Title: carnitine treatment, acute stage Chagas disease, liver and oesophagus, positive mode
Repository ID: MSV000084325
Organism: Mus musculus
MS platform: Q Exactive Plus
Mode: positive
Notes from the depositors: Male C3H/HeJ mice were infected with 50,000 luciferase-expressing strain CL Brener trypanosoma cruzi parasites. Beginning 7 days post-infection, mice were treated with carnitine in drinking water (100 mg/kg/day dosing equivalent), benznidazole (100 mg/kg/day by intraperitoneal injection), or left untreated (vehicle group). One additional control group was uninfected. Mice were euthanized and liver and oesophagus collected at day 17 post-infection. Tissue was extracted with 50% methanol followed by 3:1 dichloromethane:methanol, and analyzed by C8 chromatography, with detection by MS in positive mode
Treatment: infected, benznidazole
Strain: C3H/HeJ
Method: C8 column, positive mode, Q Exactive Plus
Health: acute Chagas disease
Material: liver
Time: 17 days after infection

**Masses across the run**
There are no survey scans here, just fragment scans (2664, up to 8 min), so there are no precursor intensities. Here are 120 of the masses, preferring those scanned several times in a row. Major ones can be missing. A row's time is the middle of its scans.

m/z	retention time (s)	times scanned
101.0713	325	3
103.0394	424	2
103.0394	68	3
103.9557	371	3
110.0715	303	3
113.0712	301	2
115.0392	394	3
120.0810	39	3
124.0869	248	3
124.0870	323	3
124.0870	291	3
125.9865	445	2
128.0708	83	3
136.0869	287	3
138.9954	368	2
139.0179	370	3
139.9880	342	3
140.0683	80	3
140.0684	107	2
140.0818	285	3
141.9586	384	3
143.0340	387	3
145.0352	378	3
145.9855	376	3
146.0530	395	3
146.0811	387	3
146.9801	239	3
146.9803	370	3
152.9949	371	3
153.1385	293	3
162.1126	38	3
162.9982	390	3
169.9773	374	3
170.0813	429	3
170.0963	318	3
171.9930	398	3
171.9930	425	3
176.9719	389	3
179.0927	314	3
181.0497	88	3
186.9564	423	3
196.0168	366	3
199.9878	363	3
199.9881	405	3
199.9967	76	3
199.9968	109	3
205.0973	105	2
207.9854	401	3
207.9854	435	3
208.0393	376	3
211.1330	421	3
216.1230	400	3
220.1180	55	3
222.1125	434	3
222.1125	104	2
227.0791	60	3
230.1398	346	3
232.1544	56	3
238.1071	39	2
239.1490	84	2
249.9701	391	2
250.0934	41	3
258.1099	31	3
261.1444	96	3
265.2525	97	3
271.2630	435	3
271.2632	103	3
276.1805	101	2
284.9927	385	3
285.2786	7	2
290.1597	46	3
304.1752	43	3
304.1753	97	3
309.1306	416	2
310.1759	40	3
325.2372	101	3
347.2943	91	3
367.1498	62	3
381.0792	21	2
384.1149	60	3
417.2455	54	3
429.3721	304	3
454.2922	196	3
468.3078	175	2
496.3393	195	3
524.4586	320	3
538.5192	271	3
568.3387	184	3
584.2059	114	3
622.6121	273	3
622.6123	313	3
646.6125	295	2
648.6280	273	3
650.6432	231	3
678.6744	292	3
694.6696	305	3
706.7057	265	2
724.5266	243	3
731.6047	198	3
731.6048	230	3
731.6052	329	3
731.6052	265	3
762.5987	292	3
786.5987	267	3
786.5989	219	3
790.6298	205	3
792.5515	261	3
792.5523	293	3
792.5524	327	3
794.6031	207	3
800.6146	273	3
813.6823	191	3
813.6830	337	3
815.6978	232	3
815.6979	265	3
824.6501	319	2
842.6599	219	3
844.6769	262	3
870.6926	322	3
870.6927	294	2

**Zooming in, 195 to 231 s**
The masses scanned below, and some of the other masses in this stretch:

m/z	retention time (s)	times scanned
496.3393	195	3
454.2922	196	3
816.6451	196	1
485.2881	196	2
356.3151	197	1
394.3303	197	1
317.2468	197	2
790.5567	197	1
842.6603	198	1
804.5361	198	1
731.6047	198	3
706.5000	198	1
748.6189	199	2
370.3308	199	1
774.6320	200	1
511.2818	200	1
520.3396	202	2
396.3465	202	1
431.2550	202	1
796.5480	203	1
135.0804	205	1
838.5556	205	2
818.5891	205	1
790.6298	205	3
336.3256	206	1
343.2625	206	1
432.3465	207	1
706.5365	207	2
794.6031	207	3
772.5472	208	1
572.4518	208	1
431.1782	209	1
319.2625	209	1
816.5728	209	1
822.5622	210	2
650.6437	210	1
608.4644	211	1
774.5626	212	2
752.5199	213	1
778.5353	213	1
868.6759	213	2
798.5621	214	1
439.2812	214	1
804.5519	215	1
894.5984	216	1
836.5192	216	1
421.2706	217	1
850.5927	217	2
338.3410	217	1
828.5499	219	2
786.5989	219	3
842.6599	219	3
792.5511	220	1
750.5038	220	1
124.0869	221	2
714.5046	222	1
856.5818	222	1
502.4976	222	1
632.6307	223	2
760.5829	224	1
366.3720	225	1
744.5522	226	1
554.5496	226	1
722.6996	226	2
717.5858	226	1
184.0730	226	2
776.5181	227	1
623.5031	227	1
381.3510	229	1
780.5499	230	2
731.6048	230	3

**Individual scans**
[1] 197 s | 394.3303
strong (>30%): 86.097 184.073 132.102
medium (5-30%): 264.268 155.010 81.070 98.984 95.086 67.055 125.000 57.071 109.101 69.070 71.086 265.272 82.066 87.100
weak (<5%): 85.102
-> Lipid FA 18:2 amide of leucine (C24H43NO3, [M+H]+), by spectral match. The chain is known only by its carbons and double bonds.
Peak formulas, by exact mass:
  57.071 C4H9+
  67.055 C5H7+
  69.070 C5H9+
  71.086 C5H11+
  81.070 C6H9+
  82.066 C5H8N+
  85.102 C6H13+
  86.097 C5H12N+
  95.086 C7H11+
  109.101 C8H13+
  132.102 C6H14NO2+
  264.268 C18H34N+

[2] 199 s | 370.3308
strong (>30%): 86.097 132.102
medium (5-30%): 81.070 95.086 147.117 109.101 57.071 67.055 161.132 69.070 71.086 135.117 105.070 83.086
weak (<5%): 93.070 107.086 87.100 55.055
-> Ion C22H44NO3+, likely [M+H]+ of C22H43NO3; structure open. Likely class: Carboxylic acids and derivatives.
Peak formulas, by exact mass:
  57.071 C4H9+
  67.055 C5H7+
  69.070 C5H9+
  71.086 C5H11+
  81.070 C6H9+
  83.086 C6H11+
  86.097 C5H12N+
  93.070 C7H9+
  95.086 C7H11+
  105.070 C8H9+
  107.086 C8H11+
  109.101 C8H13+
  132.102 C6H14NO2+
  135.117 C10H15+
  147.117 C11H15+
  161.132 C12H17+

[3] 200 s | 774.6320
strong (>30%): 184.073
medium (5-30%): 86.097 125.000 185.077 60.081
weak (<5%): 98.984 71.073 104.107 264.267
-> [M+H]+ of PC O-36:1, C44H88NO7P (rule-based lipid annotation). Only the total of carbons and double bonds is known.
Peak formulas, by exact mass:
  60.081 C3H10N+
  86.097 C5H12N+
  125.000 C2H6O4P+
  184.073 C5H15NO4P+

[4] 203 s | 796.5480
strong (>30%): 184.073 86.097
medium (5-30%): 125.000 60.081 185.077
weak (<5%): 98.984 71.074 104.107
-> Tentative composition C42H80NNaO9P+. Likely class: Glycerophospholipids. Another ion of the same compound would help confirm this.
Peak formulas, by exact mass:
  60.081 C3H10N+
  86.097 C5H12N+

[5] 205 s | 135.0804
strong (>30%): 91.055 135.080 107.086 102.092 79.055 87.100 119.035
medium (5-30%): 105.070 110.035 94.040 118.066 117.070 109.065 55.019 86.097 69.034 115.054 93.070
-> Mass differences fit H2O to 117.070, CO to 107.086, CH2O to 105.070, C2H2O to 93.070. Small ions: 117.070 C9H9+, 107.086 C8H11+, 105.070 C8H9+, 94.040 C4H4N3+, 93.070 C7H9+, 91.055 C7H7+, 86.097 C5H12N+, 79.055 C6H7+, 69.034 C4H5O+, 55.019 C3H3O+. Formula: undetermined. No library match.

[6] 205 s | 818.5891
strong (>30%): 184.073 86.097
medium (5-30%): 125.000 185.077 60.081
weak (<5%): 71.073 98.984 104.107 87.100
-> Tentatively the lipid PC 36:2;O2 (C44H84NO10P, [M+H]+).
Peak formulas, by exact mass:
  60.081 C3H10N+
  86.097 C5H12N+
  125.000 C2H6O4P+
  184.073 C5H15NO4P+

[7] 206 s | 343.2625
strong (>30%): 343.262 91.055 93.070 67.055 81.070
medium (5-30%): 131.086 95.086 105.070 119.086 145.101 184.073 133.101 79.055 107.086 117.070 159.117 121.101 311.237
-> Mass differences fit CH4O to 311.237. Small ions: 159.117 C12H15+, 145.101 C11H13+, 133.101 C10H13+, 131.086 C10H11+, 121.101 C9H13+, 119.086 C9H11+, 117.070 C9H9+, 107.086 C8H11+, 105.070 C8H9+, 95.086 C7H11+, 93.070 C7H9+, 91.055 C7H7+, 81.070 C6H9+, 79.055 C6H7+, 67.055 C5H7+. Formula: undetermined. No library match.

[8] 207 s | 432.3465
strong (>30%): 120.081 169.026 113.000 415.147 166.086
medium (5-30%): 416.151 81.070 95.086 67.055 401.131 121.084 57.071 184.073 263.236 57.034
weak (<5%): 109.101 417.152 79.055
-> Tentatively N-Stearoyl phenylalanine, CCCCCCCCCCCCCCCCCC(=O)NC(Cc1ccccc1)C(=O)O or a related isomer (C27H45NO3, [M+H]+).

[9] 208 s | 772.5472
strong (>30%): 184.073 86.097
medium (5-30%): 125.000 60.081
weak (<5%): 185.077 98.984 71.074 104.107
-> Probably PC 34:3;O, C42H78NO9P, as [M+H]+.
Peak formulas, by exact mass:
  60.081 C3H10N+
  86.097 C5H12N+
  125.000 C2H6O4P+
  184.073 C5H15NO4P+

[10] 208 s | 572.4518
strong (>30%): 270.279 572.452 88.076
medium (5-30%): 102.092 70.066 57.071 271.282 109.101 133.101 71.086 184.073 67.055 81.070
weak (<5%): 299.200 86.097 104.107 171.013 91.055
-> Candidate ion formulas, none certain: C32H62NO7+ 0.83. If C32H62NO7+: assigned product ions: 299.200 C20H27O2+, 270.279 C17H36NO+, 133.101 C10H13+, 109.101 C8H13+, 102.092 C5H12NO+, 88.076 C4H10NO+, 81.070 C6H9+, 71.086 C5H11+, 70.066 C4H8N+, 67.055 C5H7+, 57.071 C4H9+. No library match.

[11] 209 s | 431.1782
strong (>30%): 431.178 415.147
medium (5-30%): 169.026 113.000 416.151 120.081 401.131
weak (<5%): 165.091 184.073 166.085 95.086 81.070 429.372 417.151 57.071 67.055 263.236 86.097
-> Small ions: 120.081 C8H10N+, 95.086 C7H11+, 86.097 C5H12N+, 81.070 C6H9+, 67.055 C5H7+, 57.071 C4H9+. Candidate ion formulas, none certain: C20H28N2NaO7+ 0.09. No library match.

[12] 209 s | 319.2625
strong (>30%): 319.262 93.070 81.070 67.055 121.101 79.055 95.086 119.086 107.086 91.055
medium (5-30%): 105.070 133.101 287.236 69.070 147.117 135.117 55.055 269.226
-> Tentatively the lipid FA 20:3;O methyl ester (C21H36O3, [M+H-H2O]+).
Peak formulas, by exact mass:
  55.055 C4H7+
  67.055 C5H7+
  69.070 C5H9+
  79.055 C6H7+
  81.070 C6H9+
  91.055 C7H7+
  93.070 C7H9+
  95.086 C7H11+
  105.070 C8H9+
  107.086 C8H11+
  119.086 C9H11+
  121.101 C9H13+
  133.101 C10H13+
  135.117 C10H15+
  147.117 C11H15+
  269.226 C20H29+
  287.236 C20H31O+
  319.262 C21H35O2+ (precursor)

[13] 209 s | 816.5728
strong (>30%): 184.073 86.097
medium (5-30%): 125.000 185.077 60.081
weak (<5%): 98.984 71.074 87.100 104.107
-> Tentative composition C44H83NO10P+. Likely class: Glycerophospholipids.
Peak formulas, by exact mass:
  60.081 C3H10N+
  86.097 C5H12N+
  125.000 C2H6O4P+
  184.073 C5H15NO4P+

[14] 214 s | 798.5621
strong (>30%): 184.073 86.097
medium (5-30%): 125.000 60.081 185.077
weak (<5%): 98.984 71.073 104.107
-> Lipid PC 36:4;O (C44H80NO9P, [M+H]+); chains and positions are not fixed.
Peak formulas, by exact mass:
  60.081 C3H10N+
  86.097 C5H12N+
  125.000 C2H6O4P+
  184.073 C5H15NO4P+

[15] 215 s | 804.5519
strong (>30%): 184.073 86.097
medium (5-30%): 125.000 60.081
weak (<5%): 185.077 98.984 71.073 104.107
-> Lipid: PC 38:7 (C46H78NO8P, [M+H]+). Sum composition; the individual chains are not resolved.
Peak formulas, by exact mass:
  60.081 C3H10N+
  86.097 C5H12N+
  125.000 C2H6O4P+
  184.073 C5H15NO4P+

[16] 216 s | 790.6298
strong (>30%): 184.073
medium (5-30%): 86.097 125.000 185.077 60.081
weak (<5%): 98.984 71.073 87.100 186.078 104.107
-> PC 36:0, C44H88NO8P, [M+H]+; phosphatidylcholine by its class-specific fragments. Only the total of carbons and double bonds is known.
Peak formulas, by exact mass:
  60.081 C3H10N+
  86.097 C5H12N+
  125.000 C2H6O4P+
  184.073 C5H15NO4P+

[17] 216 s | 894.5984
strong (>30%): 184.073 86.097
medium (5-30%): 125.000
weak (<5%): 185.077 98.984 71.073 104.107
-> Level 4: C53H85NO8P+.
Peak formulas, by exact mass:
  86.097 C5H12N+
  125.000 C2H6O4P+
  184.073 C5H15NO4P+

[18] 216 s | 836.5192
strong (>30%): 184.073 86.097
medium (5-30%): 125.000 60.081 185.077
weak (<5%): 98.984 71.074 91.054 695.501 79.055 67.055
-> Elutes with scan 14, and together they fit one molecule, C44H80NO9P, as [M+H]+ there and [M+K]+ here. That would make the ion C44H80KNO9P+.
Peak formulas, by exact mass:
  60.081 C3H10N+
  86.097 C5H12N+

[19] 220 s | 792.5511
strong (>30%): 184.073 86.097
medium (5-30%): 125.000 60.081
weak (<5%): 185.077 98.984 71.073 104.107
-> Ion formula C45H79NO8P+; adduct and structure open. Likely class: Glycerophospholipids.
Peak formulas, by exact mass:
  60.081 C3H10N+
  86.097 C5H12N+
  125.000 C2H6O4P+
  184.073 C5H15NO4P+

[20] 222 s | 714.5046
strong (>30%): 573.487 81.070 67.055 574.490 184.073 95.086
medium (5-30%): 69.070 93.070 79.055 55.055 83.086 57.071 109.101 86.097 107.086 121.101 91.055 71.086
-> Ion formula C39H73NO8P+; adduct and structure open. Likely class: Glycerophospholipids.
Peak formulas, by exact mass:
  55.055 C4H7+
  57.071 C4H9+
  67.055 C5H7+
  69.070 C5H9+
  71.086 C5H11+
  79.055 C6H7+
  81.070 C6H9+
  83.086 C6H11+
  86.097 C5H12N+
  91.055 C7H7+
  93.070 C7H9+
  95.086 C7H11+
  107.086 C8H11+
  109.101 C8H13+
  121.101 C9H13+
  184.073 C5H15NO4P+
  573.487 C37H65O4+

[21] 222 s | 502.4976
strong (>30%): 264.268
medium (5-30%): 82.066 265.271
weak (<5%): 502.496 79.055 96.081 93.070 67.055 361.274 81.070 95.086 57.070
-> Lipid Cer 34:1;O2 (C34H67NO3, [M+H-2H2O]+); chains and positions are not fixed.
Peak formulas, by exact mass:
  79.055 C6H7+
  82.066 C5H8N+
  264.268 C18H34N+
  502.496 C34H64NO+ (precursor)

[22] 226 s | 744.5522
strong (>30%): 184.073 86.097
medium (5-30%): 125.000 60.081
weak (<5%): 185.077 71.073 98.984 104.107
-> Ion formula C41H79NO8P+; adduct and structure open.
Peak formulas, by exact mass:
  60.081 C3H10N+
  86.097 C5H12N+
  125.000 C2H6O4P+
  184.073 C5H15NO4P+

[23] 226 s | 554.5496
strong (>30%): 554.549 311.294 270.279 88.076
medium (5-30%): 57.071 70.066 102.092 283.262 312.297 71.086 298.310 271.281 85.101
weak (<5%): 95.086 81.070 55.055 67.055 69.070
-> Ion formula C35H72NO3+; adduct and structure open.
Peak formulas, by exact mass:
  55.055 C4H7+
  57.071 C4H9+
  67.055 C5H7+
  69.070 C5H9+
  71.086 C5H11+
  81.070 C6H9+
  85.101 C6H13+
  95.086 C7H11+
  270.279 C17H36NO+
  298.310 C19H40NO+
  311.294 C20H39O2+
  554.549 C35H72NO3+ (precursor)

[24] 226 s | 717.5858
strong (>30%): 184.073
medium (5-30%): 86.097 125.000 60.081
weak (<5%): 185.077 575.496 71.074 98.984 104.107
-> Lipid: SM 35:1;O2 (C40H81N2O6P, [M+H]+). Sum composition; the individual chains are not resolved.
Peak formulas, by exact mass:
  60.081 C3H10N+
  86.097 C5H12N+
  125.000 C2H6O4P+
  184.073 C5H15NO4P+

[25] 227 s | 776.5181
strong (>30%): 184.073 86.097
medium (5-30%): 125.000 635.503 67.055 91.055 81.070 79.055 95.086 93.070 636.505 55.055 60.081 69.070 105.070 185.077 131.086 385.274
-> Ion formula C44H75NO8P+; adduct and structure open.
Peak formulas, by exact mass:
  55.055 C4H7+
  60.081 C3H10N+
  67.055 C5H7+
  69.070 C5H9+
  79.055 C6H7+
  81.070 C6H9+
  86.097 C5H12N+
  91.055 C7H7+
  93.070 C7H9+
  95.086 C7H11+
  105.070 C8H9+
  125.000 C2H6O4P+
  131.086 C10H11+
  184.073 C5H15NO4P+

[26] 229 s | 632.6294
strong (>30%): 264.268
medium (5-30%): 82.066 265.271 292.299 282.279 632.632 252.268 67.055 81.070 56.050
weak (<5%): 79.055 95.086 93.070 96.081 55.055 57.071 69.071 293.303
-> Ion C42H82NO2+, likely [M+H-H2O]+ of C42H83NO3; structure open. Likely class: Sphingolipids.
Peak formulas, by exact mass:
  56.050 C3H6N+
  67.055 C5H7+
  79.055 C6H7+
  81.070 C6H9+
  82.066 C5H8N+
  93.070 C7H9+
  95.086 C7H11+
  96.081 C6H10N+
  252.268 C17H34N+
  264.268 C18H34N+
  282.279 C18H36NO+
  292.299 C20H38N+
  632.632 C42H82NO2+ (precursor)

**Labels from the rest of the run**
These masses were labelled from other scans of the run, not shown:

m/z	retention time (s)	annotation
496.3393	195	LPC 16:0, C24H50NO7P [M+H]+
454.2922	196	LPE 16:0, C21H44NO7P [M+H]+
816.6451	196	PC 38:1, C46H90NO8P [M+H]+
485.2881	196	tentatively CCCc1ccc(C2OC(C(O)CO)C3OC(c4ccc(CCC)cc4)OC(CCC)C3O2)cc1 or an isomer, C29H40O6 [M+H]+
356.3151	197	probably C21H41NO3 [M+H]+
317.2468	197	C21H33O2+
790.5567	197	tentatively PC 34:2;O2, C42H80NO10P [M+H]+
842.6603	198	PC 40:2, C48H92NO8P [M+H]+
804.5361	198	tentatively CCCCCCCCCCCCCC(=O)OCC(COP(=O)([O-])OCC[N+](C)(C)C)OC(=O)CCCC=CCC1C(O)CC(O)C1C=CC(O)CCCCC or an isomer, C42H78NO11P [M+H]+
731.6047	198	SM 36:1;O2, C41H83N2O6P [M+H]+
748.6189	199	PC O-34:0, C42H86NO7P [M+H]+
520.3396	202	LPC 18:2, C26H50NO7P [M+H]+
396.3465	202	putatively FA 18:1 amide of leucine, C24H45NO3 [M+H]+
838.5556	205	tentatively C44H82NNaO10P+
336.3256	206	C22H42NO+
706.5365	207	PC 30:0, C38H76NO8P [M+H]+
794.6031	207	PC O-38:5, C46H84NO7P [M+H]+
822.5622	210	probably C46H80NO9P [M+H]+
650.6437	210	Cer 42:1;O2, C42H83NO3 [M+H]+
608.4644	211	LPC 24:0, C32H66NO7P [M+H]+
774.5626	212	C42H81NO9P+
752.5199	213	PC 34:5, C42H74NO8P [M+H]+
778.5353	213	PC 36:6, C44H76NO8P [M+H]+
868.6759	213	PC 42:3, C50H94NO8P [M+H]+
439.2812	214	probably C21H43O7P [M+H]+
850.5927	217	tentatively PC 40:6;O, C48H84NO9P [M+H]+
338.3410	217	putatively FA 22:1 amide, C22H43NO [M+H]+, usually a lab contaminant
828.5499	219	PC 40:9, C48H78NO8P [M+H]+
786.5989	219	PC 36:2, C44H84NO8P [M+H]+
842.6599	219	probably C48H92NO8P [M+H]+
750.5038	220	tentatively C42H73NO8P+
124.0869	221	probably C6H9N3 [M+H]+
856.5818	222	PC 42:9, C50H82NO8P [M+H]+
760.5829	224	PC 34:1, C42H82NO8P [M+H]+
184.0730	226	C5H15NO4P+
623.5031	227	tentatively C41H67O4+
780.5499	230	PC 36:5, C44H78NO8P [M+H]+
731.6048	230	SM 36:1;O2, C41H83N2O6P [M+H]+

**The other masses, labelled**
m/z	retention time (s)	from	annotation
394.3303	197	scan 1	putatively FA 18:2 amide of leucine, C24H43NO3 [M+H]+
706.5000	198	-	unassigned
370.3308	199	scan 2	probably C22H43NO3 [M+H]+
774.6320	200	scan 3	PC O-36:1, C44H88NO7P [M+H]+
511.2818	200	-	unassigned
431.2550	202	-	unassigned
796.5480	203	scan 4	tentatively C42H80NNaO9P+
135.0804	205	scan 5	unassigned
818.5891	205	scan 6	tentatively PC 36:2;O2, C44H84NO10P [M+H]+
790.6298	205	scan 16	PC 36:0, C44H88NO8P [M+H]+
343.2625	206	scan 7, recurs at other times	unassigned (perhaps background, or a peak's tail)
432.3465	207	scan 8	tentatively N-Stearoyl phenylalanine or an isomer, C27H45NO3 [M+H]+
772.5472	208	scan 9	likely PC 34:3;O, C42H78NO9P [M+H]+
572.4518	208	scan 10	unassigned
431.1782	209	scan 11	unassigned
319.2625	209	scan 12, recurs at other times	tentatively FA 20:3;O methyl ester, C21H36O3 [M+H-H2O]+ (perhaps background, or a peak's tail)
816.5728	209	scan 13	tentatively C44H83NO10P+
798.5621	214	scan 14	PC 36:4;O, C44H80NO9P [M+H]+
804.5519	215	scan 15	PC 38:7, C46H78NO8P [M+H]+
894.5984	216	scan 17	C53H85NO8P+
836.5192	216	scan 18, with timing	probably [M+K]+ of the molecule that gives 798.5621 (PC 36:4;O)
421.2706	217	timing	probably [M+H-H2O]+ of the molecule that gives 439.2812 (C21H43O7P)
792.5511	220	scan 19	C45H79NO8P+
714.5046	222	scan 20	C39H73NO8P+
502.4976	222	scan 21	Cer 34:1;O2, C34H67NO3 [M+H-2H2O]+
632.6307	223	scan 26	probably C42H83NO3 [M+H-H2O]+
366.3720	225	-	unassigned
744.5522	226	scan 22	C41H79NO8P+
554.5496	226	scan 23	C35H72NO3+
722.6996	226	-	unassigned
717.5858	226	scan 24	SM 35:1;O2, C40H81N2O6P [M+H]+
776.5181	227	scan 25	C44H75NO8P+
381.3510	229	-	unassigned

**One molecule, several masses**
- At 214 s, 2 masses probably come from one molecule, PC 36:4;O (C44H80NO9P): 798.5621 [M+H]+ and 836.5192 [M+K]+.
- At 214 s, 2 masses probably come from one molecule, C21H43O7P: 439.2812 [M+H]+ and 421.2706 [M+H-H2O]+.